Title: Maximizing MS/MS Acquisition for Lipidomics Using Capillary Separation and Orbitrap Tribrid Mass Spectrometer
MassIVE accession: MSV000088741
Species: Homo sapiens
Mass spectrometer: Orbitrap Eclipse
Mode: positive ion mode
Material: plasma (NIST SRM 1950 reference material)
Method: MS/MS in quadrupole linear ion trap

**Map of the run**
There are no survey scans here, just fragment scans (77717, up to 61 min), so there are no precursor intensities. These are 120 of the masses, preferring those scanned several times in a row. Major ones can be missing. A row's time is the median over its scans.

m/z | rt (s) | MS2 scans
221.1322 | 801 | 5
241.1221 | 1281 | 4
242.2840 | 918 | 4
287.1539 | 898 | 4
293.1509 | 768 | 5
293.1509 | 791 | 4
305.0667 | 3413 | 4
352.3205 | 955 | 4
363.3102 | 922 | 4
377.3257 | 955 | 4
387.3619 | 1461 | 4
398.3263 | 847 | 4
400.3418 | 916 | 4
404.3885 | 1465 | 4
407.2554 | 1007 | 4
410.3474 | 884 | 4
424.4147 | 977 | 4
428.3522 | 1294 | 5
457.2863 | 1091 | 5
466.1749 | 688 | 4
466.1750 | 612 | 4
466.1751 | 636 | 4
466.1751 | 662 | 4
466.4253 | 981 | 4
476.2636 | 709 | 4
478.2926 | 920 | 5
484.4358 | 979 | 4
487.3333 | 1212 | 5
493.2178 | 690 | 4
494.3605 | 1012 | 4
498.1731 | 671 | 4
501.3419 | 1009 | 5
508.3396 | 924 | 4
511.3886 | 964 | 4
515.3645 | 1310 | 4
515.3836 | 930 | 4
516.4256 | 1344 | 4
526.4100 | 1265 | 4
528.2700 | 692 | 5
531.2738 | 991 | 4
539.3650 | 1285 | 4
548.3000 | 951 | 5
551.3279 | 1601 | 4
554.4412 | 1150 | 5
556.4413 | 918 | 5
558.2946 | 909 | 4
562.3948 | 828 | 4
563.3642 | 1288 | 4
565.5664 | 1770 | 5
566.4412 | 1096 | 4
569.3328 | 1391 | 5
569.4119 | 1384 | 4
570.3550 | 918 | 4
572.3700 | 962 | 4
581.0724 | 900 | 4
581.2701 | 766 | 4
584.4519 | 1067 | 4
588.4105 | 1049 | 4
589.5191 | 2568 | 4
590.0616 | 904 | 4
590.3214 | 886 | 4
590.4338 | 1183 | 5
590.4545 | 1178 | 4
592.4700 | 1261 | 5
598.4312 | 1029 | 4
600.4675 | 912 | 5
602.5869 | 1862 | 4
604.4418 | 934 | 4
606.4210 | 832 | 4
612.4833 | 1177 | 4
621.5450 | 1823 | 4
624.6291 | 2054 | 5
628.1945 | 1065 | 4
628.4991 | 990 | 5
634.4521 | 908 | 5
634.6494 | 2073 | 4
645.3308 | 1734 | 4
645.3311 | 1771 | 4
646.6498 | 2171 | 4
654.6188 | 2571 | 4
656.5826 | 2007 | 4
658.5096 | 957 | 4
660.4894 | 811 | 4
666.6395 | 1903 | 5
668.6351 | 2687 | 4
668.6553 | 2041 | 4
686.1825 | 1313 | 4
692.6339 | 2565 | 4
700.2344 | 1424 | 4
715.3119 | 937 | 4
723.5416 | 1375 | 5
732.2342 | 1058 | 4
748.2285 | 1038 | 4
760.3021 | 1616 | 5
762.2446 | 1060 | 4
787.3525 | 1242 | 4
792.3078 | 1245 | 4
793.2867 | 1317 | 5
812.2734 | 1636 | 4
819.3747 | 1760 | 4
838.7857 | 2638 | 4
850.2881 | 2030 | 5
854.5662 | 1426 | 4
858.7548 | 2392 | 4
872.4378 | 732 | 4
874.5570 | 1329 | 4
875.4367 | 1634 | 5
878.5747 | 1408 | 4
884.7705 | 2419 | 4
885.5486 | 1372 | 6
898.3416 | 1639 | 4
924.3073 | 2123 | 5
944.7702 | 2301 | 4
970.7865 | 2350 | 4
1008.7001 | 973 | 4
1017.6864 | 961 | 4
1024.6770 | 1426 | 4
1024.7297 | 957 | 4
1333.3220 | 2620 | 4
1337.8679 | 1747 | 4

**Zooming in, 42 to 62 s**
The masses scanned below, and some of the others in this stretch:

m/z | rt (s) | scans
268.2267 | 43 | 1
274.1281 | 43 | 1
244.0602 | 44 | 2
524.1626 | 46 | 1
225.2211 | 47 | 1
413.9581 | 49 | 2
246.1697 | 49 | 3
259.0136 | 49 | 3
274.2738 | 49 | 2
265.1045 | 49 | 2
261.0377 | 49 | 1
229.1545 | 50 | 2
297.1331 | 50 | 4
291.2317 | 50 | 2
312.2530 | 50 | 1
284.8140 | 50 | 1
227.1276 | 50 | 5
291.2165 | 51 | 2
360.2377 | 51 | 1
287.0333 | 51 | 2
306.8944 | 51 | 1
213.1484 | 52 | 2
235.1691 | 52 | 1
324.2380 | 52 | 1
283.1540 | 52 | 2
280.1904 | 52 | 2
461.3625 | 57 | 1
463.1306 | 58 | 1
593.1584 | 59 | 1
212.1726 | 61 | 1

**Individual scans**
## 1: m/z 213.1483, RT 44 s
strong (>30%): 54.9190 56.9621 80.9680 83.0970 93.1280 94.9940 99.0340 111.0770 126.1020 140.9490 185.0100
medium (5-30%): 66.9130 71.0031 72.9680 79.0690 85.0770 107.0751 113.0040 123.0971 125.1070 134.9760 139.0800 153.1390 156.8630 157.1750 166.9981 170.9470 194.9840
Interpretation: Unassigned.

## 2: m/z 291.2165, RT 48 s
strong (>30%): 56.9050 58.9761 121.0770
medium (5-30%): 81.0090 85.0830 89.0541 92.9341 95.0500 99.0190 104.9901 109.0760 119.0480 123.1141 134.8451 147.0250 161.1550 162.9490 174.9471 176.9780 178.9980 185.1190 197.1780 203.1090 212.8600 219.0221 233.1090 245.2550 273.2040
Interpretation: Mass differences fit H2O to 273.2040.

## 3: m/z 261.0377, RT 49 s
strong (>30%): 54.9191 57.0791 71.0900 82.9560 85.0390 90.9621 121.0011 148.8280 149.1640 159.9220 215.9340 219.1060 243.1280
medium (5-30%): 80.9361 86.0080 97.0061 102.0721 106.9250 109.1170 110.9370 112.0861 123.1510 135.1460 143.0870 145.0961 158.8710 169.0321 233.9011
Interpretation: Unknown.

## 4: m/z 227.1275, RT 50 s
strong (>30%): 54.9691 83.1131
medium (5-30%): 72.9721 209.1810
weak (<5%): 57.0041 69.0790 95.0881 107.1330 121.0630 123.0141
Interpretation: Ion formula C12H19O4+; adduct and structure open. A better scan would help confirm this. Some main peaks are unassigned, so the spectrum may be mixed.

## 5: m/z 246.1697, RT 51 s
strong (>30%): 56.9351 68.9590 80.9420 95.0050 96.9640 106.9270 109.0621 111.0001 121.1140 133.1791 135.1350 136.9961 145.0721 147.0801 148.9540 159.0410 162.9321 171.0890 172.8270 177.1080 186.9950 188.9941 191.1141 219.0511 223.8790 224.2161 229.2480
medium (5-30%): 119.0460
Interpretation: Ion formula probably C12H24NO4+. A better scan would help confirm this. Some main peaks are unassigned, so the spectrum may be mixed.

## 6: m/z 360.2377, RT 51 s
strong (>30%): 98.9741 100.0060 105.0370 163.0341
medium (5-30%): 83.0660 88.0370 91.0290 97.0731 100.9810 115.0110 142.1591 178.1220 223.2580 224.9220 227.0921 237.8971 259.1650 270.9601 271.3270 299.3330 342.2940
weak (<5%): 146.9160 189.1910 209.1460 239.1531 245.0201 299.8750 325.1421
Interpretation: Ion formula probably C18H34NO6+. A better scan would help confirm this. Some main peaks are unassigned, so the spectrum may be mixed.

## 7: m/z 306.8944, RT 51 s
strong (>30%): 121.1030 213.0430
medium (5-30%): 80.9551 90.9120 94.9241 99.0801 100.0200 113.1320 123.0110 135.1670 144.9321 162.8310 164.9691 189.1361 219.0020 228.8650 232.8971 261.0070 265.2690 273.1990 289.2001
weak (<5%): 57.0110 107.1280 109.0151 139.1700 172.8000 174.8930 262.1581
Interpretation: Unassigned.

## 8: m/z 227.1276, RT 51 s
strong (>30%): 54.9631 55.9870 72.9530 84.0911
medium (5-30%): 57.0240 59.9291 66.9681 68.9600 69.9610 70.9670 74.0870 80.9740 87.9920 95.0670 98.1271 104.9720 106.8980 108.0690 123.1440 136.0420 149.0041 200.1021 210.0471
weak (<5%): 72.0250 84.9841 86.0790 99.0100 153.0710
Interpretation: Ion formula C12H19O4+; adduct and structure open. A better scan would help confirm this. Some main peaks are unassigned, so the spectrum may be mixed.

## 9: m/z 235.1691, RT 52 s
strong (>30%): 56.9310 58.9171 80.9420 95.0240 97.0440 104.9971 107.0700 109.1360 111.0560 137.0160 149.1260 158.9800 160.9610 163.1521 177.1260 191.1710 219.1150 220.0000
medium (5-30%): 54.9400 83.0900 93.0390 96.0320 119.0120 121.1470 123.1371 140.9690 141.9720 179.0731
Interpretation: Ion formula probably C15H23O2+. Some main peaks are unassigned, so the spectrum may be mixed.

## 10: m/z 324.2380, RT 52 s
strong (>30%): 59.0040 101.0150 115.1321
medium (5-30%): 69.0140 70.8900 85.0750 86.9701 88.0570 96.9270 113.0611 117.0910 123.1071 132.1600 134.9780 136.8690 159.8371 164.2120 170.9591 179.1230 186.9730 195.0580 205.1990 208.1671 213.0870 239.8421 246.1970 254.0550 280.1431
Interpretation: Unknown.

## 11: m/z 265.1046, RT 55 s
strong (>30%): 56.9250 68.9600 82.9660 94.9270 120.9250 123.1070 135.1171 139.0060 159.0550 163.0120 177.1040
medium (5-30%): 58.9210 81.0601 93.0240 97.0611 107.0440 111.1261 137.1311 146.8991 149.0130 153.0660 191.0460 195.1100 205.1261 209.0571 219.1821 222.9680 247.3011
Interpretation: Not annotated.

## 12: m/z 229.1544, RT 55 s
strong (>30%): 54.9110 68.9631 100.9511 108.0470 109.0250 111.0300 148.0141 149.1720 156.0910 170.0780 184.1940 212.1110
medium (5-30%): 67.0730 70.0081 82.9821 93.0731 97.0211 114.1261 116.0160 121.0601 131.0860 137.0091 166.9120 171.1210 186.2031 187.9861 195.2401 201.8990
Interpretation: Ion formula probably C11H21N2O3+. A better scan would help confirm this. Some main peaks are unassigned, so the spectrum may be mixed.

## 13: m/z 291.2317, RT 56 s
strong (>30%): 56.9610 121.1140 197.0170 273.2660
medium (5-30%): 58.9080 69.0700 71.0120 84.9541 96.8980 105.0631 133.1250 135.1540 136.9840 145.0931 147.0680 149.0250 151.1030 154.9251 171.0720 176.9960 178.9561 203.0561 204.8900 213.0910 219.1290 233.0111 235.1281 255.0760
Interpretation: Ion formula probably C19H31O2+. Some main peaks are unassigned, so the spectrum may be mixed.

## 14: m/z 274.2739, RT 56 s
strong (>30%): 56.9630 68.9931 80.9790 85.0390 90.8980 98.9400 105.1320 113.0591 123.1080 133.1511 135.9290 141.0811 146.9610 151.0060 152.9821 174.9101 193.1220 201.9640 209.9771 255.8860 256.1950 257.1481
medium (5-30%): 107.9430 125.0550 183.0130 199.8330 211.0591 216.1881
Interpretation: Ion formula probably C16H36NO2+.

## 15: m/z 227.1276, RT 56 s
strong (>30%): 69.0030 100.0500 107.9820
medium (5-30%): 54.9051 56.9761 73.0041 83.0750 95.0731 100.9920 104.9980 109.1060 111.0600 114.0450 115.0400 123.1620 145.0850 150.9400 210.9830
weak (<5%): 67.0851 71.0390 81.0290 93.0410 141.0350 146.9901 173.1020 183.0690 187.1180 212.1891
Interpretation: Ion formula C12H19O4+; adduct and structure open. A better scan would help confirm this. Some main peaks are unassigned, so the spectrum may be mixed.

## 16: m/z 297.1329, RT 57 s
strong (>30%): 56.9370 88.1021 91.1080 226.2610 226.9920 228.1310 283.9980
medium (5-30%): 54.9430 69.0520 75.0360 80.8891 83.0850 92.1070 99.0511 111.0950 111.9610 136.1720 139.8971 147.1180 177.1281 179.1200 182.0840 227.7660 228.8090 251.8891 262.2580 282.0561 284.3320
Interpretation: No annotation.

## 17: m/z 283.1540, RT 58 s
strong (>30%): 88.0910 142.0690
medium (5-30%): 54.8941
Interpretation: Ion formula probably C15H23O5+. Another ion of the same compound would help confirm this. Some main peaks are unassigned, so the spectrum may be mixed.

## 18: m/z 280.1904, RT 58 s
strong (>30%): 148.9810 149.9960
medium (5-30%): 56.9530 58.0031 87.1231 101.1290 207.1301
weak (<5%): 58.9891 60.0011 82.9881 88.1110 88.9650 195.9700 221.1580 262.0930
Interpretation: Ion formula probably C16H26NO3+. A better scan would help confirm this. Some main peaks are unassigned, so the spectrum may be mixed.

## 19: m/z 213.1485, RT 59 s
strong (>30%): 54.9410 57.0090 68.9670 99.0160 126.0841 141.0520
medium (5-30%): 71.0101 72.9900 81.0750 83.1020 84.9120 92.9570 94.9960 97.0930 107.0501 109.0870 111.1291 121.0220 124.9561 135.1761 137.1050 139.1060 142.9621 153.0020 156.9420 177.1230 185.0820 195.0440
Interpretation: Ion formula probably C12H21O3+. Some main peaks are unassigned, so the spectrum may be mixed.

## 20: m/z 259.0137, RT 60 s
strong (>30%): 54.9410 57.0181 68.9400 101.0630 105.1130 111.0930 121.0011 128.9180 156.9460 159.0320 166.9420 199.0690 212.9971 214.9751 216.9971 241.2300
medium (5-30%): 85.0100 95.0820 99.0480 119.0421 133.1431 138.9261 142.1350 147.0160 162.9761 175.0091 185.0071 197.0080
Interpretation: No annotation.

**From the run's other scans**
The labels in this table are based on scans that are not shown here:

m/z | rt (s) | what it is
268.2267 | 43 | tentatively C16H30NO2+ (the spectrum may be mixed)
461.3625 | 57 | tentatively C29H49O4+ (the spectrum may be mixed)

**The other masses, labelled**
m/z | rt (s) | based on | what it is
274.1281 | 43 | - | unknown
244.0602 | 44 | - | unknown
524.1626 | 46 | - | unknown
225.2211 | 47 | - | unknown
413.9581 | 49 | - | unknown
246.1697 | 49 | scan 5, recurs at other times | tentatively C12H24NO4+ (the spectrum may be mixed) (perhaps background, or a peak's tail)
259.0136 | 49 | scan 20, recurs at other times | unknown (perhaps background, or a peak's tail)
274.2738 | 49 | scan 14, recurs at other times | tentatively C16H36NO2+ (perhaps background, or a peak's tail)
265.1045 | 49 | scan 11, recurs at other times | unknown (perhaps background, or a peak's tail)
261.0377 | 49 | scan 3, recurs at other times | unknown (perhaps background, or a peak's tail)
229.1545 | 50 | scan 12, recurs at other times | tentatively C11H21N2O3+ (the spectrum may be mixed) (perhaps background, or a peak's tail)
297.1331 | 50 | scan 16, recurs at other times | unknown (perhaps background, or a peak's tail)
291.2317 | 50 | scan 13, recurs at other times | tentatively C19H31O2+ (the spectrum may be mixed) (perhaps background, or a peak's tail)
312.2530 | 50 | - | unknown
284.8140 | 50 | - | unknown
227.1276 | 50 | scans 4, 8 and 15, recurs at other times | probably C12H19O4+ (the spectrum may be mixed) (perhaps background, or a peak's tail)
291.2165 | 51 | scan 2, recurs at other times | unknown (perhaps background, or a peak's tail)
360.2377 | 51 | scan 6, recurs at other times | tentatively C18H34NO6+ (the spectrum may be mixed) (perhaps background, or a peak's tail)
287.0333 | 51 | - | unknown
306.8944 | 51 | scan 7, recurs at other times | unknown (perhaps background, or a peak's tail)
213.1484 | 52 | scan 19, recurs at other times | tentatively C12H21O3+ (the spectrum may be mixed) (perhaps background, or a peak's tail)
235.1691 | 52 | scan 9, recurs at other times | tentatively C15H23O2+ (the spectrum may be mixed) (perhaps background, or a peak's tail)
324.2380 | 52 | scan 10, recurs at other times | unknown (perhaps background, or a peak's tail)
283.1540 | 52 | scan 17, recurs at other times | tentatively C15H23O5+ (the spectrum may be mixed) (perhaps background, or a peak's tail)
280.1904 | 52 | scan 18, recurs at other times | tentatively C16H26NO3+ (the spectrum may be mixed) (perhaps background, or a peak's tail)
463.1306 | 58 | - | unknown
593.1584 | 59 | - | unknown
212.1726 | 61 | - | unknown